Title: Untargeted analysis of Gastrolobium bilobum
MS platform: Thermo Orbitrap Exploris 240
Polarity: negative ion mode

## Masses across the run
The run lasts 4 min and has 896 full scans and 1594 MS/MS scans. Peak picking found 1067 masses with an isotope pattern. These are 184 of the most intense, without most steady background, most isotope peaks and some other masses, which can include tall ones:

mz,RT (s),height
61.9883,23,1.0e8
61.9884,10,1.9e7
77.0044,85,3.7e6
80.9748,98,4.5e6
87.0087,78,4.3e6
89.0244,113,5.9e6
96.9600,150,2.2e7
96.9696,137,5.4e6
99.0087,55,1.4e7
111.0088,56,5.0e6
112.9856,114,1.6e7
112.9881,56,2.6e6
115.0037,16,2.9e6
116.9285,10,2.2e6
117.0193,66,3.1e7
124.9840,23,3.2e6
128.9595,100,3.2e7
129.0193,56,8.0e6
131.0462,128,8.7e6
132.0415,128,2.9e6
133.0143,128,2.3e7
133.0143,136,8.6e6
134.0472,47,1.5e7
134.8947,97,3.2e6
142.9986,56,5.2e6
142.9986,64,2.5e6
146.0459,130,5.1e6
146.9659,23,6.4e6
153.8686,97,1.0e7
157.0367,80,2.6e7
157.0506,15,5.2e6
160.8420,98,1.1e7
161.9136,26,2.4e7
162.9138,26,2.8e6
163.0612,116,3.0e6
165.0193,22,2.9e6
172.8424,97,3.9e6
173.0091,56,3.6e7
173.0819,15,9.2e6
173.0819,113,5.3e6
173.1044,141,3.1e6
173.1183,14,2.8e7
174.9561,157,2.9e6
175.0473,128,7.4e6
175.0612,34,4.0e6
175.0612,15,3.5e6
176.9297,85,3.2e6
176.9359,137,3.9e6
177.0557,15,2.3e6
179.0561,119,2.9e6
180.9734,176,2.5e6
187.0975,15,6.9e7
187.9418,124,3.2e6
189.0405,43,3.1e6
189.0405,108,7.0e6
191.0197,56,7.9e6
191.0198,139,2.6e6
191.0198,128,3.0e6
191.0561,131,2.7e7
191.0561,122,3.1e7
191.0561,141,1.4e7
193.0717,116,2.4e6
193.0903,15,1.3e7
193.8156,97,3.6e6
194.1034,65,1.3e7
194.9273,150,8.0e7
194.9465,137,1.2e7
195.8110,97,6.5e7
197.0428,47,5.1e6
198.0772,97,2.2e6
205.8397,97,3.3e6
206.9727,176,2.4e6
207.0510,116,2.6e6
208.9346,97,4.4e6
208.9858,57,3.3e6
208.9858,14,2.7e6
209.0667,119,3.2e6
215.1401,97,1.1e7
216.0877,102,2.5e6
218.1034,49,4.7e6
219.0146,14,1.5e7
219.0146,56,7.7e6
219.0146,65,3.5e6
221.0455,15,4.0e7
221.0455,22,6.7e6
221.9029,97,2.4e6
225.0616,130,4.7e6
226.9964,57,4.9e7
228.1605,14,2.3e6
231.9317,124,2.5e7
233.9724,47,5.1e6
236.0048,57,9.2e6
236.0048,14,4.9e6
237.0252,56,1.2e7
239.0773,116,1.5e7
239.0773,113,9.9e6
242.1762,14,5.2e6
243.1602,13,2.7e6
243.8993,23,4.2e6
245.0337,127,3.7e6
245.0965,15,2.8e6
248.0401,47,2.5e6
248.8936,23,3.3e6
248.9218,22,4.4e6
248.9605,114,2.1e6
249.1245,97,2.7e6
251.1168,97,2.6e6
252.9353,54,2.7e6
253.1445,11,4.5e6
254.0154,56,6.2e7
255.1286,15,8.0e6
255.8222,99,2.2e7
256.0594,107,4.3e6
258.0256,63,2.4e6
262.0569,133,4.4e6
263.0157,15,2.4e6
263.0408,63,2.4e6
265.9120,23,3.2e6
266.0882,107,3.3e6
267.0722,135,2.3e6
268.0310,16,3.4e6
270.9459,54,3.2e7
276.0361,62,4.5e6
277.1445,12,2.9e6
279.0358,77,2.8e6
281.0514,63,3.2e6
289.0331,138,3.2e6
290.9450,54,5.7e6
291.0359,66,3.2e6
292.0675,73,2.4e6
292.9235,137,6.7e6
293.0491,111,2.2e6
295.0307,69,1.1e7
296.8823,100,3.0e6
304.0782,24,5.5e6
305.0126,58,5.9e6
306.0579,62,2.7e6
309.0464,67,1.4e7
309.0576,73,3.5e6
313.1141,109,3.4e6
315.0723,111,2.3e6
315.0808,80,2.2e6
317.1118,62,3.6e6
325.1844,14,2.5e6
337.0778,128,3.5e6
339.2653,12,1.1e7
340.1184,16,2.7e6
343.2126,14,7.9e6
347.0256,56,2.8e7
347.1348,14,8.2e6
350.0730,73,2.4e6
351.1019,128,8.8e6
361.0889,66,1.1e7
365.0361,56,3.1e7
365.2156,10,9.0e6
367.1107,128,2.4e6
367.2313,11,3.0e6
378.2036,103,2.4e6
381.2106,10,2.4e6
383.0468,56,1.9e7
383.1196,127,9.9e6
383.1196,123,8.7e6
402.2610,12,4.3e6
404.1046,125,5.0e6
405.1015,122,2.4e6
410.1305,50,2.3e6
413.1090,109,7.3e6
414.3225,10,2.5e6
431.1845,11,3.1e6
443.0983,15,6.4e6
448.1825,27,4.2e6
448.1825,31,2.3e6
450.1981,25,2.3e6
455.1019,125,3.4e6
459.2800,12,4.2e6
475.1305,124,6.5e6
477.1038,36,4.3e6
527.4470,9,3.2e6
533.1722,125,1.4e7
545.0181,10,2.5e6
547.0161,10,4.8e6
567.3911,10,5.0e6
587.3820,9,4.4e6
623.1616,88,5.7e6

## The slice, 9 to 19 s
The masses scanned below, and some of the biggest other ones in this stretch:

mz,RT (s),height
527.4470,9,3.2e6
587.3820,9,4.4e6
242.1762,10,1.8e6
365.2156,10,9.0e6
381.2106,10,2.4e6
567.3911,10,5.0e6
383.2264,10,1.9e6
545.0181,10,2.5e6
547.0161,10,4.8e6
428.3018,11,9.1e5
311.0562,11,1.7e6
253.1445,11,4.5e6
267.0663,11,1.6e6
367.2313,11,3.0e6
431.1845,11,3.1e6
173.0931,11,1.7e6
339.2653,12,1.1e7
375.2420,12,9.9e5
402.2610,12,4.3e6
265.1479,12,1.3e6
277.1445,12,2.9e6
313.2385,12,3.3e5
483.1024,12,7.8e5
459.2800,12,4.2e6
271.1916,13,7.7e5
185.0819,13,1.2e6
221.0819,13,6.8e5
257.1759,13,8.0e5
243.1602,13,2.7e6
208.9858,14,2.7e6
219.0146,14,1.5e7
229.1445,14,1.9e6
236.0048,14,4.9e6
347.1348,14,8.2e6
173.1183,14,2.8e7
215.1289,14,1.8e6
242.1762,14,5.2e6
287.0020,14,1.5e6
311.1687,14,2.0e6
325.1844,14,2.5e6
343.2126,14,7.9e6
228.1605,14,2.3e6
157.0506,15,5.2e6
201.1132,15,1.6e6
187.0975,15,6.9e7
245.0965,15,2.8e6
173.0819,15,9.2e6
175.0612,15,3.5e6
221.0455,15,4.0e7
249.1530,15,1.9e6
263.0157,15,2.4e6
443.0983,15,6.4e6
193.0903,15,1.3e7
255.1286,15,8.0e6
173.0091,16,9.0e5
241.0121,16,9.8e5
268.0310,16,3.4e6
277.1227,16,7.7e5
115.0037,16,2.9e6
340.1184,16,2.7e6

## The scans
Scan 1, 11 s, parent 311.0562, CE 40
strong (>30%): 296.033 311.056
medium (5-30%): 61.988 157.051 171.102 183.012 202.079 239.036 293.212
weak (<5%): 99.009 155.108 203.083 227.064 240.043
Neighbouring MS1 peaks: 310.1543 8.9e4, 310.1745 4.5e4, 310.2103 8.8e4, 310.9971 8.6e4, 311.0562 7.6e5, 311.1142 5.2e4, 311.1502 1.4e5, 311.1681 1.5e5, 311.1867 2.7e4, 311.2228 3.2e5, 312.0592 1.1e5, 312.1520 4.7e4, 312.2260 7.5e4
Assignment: Tentative composition C17H11O6-. This spectrum alone may not be enough to confirm it. Estimated probability 0.70. The spectrum may be mixed.

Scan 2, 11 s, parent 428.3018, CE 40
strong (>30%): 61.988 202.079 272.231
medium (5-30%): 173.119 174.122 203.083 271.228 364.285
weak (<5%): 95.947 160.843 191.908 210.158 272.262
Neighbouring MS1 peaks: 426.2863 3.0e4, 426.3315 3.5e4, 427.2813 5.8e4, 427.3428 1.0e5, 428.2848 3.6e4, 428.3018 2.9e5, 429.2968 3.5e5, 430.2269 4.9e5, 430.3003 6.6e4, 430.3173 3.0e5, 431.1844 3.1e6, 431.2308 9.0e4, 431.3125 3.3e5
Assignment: Precursor loses CH2O2 + H2O to 364.285.

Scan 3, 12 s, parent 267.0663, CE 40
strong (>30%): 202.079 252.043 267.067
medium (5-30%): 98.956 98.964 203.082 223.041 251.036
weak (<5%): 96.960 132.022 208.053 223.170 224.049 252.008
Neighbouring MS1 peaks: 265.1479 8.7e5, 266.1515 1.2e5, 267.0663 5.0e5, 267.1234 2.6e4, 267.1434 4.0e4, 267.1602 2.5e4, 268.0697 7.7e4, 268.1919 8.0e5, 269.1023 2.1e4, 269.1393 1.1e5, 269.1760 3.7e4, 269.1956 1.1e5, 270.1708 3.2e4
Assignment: Ion C16H11O4-, likely [M-H]- of C16H12O4; structure open. Estimated probability 0.99.
Peak assignments: 267.067 C16H11O4- precursor; 252.043 C15H8O4-•
Structure candidates for C16H12O4 [M-H]-, most likely first: 0.22 isoformononetin, COc1ccc2c(=O)c(-c3ccc(O)cc3)coc2c1; 0.14 Formononetin, COc1ccc(-c2coc3cc(O)ccc3c2=O)cc1; 0.64 not listed

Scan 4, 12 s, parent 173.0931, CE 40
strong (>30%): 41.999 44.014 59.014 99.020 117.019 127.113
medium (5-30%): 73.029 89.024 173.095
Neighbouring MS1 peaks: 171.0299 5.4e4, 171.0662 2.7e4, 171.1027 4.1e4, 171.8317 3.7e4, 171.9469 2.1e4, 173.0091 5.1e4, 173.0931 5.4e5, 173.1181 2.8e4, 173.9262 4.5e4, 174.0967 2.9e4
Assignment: Ion C7H13N2O3-, likely [M-H]- of C7H14N2O3; structure open. Estimated probability 0.89.
Peak assignments: 173.095 C7H13N2O3- precursor; 99.020 C3H3N2O2-; 89.024 C3H5O3-; 73.029 C3H5O2-; 59.014 C2H3O2-; 44.014 CH2NO-; 41.999 CNO-

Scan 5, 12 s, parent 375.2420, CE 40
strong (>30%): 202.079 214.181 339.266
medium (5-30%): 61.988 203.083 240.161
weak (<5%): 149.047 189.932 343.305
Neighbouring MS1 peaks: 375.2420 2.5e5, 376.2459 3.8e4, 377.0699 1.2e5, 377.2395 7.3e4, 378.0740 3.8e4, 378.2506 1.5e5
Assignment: Tentative composition C19H36ClN2O3-.

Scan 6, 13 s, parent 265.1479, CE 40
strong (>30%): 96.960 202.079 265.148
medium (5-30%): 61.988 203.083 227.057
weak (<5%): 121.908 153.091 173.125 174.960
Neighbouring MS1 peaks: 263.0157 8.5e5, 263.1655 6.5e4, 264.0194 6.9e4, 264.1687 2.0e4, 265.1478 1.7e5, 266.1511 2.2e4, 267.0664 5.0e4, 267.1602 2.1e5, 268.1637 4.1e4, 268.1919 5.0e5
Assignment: The ion is C12H25O4S-.

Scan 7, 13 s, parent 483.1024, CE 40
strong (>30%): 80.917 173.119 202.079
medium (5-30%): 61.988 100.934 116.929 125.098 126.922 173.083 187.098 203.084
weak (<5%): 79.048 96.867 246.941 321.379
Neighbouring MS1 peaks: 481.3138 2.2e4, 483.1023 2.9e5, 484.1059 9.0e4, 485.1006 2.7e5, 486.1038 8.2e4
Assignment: Unknown.

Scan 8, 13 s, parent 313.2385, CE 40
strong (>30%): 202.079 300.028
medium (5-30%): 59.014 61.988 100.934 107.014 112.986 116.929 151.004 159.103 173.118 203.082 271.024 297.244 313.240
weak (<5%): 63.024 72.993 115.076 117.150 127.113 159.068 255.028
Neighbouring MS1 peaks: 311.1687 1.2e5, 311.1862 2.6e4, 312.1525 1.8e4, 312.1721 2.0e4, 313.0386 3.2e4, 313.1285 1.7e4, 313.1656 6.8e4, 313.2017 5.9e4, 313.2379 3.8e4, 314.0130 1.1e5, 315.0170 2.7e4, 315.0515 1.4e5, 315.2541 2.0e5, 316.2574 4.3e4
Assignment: The ion is C18H33O4-. Much of the strong signal is not assigned to this ion. The spectrum may be mixed.

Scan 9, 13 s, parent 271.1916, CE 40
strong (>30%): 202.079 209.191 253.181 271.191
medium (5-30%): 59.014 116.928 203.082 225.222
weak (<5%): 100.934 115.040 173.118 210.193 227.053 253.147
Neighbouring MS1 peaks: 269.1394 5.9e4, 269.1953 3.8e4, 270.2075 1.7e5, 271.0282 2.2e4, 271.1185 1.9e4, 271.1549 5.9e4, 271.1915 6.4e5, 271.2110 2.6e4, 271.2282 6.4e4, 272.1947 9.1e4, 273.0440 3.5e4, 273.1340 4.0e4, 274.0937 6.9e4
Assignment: Ion C15H27O4-, likely [M-H]- of C15H28O4; structure open. Estimated probability 0.96.
Peak assignments: 271.191 C15H27O4- precursor; 253.181 C15H25O3-; 209.191 C14H25O-; 173.118 C9H17O3-; 115.040 C5H7O3-; 59.014 C2H3O2-
Structure candidates for C15H28O4 [M-H]-, most likely first: 0.44 Pentadecanedioic acid, O=C(O)CCCCCCCCCCCCCC(=O)O; 0.56 not listed

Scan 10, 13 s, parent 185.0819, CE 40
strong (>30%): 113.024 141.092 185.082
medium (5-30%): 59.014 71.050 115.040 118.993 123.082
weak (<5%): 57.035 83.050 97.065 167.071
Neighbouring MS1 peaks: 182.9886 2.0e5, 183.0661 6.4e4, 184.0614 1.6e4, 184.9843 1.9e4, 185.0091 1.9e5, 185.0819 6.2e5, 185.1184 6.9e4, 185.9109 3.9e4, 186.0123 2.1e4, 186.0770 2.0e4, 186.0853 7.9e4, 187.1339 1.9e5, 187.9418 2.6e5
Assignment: Ion C9H13O4-, likely [M-H]- of C9H14O4; structure open. Estimated probability 0.99.
Peak assignments: 185.082 C9H13O4- precursor; 141.092 C8H13O2-; 123.082 C8H11O-; 115.040 C5H7O3-; 113.024 C5H5O3-; 83.050 C5H7O-; 71.050 C4H7O-; 59.014 C2H3O2-
Structure candidates for C9H14O4 [M-H]-, most likely first: 0.09 SAB 1, CCCC(O)C1=C(C)C(O)OC1=O; 0.06 SAB 2, CC1=C(C(O)C(C)C)C(=O)OC1O; 0.03 4-ethyl-3-hydroxy-3-propan-2-yloxolane-2,5-dione, CCC1C(=O)OC(=O)C1(O)C(C)C; 0.82 not listed

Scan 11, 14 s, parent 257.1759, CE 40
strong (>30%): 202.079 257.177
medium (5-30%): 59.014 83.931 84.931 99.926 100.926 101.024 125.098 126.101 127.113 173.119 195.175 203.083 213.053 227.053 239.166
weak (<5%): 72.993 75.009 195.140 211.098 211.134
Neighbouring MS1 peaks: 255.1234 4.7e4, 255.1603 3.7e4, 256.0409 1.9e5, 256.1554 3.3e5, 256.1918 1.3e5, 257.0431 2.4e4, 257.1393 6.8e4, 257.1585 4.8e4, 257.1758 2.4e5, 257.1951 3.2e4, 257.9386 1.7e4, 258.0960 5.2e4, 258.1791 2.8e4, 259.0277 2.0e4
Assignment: Ion C14H25O4-, likely [M-H]- of C14H26O4; structure open.

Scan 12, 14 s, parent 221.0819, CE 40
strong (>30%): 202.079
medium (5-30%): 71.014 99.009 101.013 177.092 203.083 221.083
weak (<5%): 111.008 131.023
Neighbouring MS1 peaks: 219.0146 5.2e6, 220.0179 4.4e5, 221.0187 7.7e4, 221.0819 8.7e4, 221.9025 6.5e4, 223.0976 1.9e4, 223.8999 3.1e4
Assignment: Tentative composition C12H13O4-. Much of the strong signal is not assigned to this ion.

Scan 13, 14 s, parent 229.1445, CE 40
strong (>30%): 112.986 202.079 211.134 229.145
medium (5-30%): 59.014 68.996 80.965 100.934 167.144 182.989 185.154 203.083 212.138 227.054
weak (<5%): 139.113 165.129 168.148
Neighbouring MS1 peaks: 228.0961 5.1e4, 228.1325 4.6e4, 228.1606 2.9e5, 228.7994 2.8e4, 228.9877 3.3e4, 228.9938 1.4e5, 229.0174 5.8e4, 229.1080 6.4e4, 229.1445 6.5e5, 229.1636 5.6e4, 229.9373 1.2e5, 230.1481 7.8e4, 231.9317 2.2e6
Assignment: Ion C12H21O4-, likely [M-H]- of C12H22O4; structure open.

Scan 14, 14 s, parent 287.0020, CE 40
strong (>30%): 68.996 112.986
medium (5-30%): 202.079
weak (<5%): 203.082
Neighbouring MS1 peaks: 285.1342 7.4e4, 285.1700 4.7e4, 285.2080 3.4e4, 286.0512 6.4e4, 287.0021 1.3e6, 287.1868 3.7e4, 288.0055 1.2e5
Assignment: The ion is C8H8NaO10-. This ion alone may not settle the call. Estimated probability 0.92.
Peak assignments: 112.986 C2H2NaO4-; 68.996 CH2NaO2-

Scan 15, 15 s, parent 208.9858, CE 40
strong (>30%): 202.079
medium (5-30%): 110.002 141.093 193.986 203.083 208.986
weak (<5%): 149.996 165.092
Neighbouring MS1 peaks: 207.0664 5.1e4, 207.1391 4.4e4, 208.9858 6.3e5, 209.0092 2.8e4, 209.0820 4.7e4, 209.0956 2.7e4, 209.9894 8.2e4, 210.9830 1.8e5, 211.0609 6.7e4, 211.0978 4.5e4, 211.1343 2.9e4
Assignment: The ion is C6H6ClO6-. This ion alone may not settle the call. Much of the strong signal is not assigned to this ion.

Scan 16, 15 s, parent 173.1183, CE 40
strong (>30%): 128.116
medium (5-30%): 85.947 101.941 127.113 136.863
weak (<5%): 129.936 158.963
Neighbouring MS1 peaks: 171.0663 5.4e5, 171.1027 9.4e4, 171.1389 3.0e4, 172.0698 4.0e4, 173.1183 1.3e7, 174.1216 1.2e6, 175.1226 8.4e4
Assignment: The ion is C9H17O3-. Much of the strong signal is not assigned to this ion.

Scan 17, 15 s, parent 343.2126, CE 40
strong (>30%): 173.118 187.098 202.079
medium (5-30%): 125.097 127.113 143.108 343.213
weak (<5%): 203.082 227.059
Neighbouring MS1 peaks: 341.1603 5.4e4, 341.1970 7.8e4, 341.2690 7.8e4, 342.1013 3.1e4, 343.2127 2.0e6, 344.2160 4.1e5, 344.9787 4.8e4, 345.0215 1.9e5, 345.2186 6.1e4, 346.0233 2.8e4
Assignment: Ion C18H31O6-, likely [M-H]- of C18H32O6; structure open. Estimated probability 0.71.
Peak assignments: 343.213 C18H31O6- precursor; 187.098 C9H15O4-; 173.118 C9H17O3-; 143.108 C8H15O2-; 127.113 C8H15O-; 125.097 C8H13O-

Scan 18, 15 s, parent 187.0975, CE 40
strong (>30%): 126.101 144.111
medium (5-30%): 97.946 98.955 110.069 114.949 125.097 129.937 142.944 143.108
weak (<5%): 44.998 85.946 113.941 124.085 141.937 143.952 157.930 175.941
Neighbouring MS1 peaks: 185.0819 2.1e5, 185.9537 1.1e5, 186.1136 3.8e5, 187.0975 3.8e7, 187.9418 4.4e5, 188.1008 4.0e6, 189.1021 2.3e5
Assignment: Ion C9H15O4-, likely [M-H]- of C9H16O4; structure open. Much of the strong signal is not assigned to this ion.

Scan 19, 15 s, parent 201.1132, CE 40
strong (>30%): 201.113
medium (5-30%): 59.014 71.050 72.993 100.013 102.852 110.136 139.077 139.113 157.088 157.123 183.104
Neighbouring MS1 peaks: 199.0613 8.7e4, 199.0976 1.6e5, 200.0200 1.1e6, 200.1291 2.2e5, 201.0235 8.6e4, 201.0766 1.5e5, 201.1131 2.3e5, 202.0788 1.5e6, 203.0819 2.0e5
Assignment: Ion C10H17O4-, likely [M-H]- of C10H18O4; structure open. Estimated probability 1.00.
Peak assignments: 201.113 C10H17O4- precursor; 183.104 C10H15O3-; 157.123 C9H17O2-; 157.088 C8H13O3-; 139.113 C9H15O-; 139.077 C8H11O2-; 72.993 C2HO3-; 71.050 C4H7O-; 59.014 C2H3O2-

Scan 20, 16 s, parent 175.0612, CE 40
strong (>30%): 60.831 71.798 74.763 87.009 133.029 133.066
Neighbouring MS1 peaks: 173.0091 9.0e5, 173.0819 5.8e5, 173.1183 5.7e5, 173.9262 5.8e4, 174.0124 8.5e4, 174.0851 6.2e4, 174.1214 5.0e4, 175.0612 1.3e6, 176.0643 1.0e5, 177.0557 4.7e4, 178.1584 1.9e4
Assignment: The ion is C7H11O5-. Much of the strong signal is not assigned to this ion.

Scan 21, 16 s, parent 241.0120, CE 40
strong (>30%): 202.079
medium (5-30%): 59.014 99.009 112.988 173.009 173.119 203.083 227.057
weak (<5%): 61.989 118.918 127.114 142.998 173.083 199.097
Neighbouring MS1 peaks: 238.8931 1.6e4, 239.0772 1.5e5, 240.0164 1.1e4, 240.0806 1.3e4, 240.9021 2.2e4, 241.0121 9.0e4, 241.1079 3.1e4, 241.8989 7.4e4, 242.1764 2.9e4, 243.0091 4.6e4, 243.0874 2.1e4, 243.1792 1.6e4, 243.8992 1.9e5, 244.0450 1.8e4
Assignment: Unassigned.

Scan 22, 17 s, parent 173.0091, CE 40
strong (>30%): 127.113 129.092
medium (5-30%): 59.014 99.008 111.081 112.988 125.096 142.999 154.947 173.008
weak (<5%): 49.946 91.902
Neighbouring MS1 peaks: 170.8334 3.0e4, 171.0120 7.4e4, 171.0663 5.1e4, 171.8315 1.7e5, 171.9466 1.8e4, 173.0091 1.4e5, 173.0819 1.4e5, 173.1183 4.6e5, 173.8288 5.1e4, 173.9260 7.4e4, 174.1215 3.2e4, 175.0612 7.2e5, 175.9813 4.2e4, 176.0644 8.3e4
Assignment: The ion is C6H5O6-. The spectrum may be mixed.

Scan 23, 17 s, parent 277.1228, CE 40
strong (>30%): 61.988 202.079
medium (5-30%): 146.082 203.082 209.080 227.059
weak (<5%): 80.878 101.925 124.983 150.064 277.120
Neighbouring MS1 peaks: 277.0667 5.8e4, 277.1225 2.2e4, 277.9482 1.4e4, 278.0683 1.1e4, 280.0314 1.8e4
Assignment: Formula candidates: C11H21N2O4S- 0.61. The spectrum may be mixed.

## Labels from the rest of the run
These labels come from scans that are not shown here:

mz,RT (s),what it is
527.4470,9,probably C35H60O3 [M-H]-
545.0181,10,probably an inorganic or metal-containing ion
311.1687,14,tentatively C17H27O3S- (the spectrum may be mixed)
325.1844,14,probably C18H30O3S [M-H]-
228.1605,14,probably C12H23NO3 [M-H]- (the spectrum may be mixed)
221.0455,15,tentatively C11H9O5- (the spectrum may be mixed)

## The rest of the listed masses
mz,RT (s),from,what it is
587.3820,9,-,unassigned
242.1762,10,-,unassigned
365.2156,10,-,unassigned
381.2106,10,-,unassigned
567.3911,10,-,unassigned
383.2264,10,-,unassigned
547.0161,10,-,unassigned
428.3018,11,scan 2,unassigned
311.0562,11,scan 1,tentatively C17H11O6- (the spectrum may be mixed)
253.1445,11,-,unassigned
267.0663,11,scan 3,probably C16H12O4 [M-H]-
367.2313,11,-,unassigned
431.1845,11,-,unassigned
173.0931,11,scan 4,probably C7H14N2O3 [M-H]-
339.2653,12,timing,probably [M-H]- of the molecule that gives 375.2420 (tentatively C19H36N2O3)
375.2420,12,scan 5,"tentatively C19H36ClN2O3-, which with 339.2653 and 402.2610 fits [M+Cl]- of C19H36N2O3"
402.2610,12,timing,probably [M+NO3]- of the molecule that gives 375.2420 (tentatively C19H36N2O3)
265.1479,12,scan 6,probably C12H25O4S-
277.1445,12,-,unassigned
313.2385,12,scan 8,probably C18H33O4- (the spectrum may be mixed)
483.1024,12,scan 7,unassigned
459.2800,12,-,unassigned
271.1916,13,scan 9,probably C15H28O4 [M-H]-
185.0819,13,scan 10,probably C9H14O4 [M-H]-
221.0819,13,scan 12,tentatively C12H13O4- (the spectrum may be mixed)
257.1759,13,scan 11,probably C14H26O4 [M-H]-
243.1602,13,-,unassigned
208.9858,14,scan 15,"probably C6H6ClO6- (the spectrum may be mixed), which with 219.0146 and 236.0048 fits [M+Cl]- of C6H6O6"
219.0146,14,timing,probably [M+HCOO]- of the molecule that gives 208.9858 (C6H6O6)
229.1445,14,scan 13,probably C12H22O4 [M-H]-
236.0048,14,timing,probably [M+NO3]- of the molecule that gives 208.9858 (C6H6O6)
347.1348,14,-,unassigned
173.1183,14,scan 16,probably C9H17O3- (the spectrum may be mixed)
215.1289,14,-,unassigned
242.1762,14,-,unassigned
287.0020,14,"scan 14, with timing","probably C8H8NaO10-, though it may just be [M+CF3COO]- of the molecule that gives 208.9858 (C6H6O6)"
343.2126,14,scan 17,probably C18H32O6 [M-H]-
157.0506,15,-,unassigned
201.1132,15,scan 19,probably C10H18O4 [M-H]-
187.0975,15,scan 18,probably C9H16O4 [M-H]- (the spectrum may be mixed)
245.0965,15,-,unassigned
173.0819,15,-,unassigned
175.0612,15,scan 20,probably C7H11O5- (the spectrum may be mixed)
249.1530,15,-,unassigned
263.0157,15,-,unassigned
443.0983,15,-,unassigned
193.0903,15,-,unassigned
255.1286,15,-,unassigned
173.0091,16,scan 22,probably C6H5O6- (the spectrum may be mixed)
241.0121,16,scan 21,unassigned
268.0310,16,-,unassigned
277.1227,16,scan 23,unassigned
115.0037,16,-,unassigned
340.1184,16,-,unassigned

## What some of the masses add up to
- At 12 s, 3 masses probably come from one molecule, C19H36N2O3: 375.2420 [M+Cl]-, 339.2653 [M-H]- and 402.2610 [M+NO3]-.
- At 14 s, 3 masses probably come from one molecule, C6H6O6: 208.9858 [M+Cl]-, 219.0146 [M+HCOO]- and 236.0048 [M+NO3]-.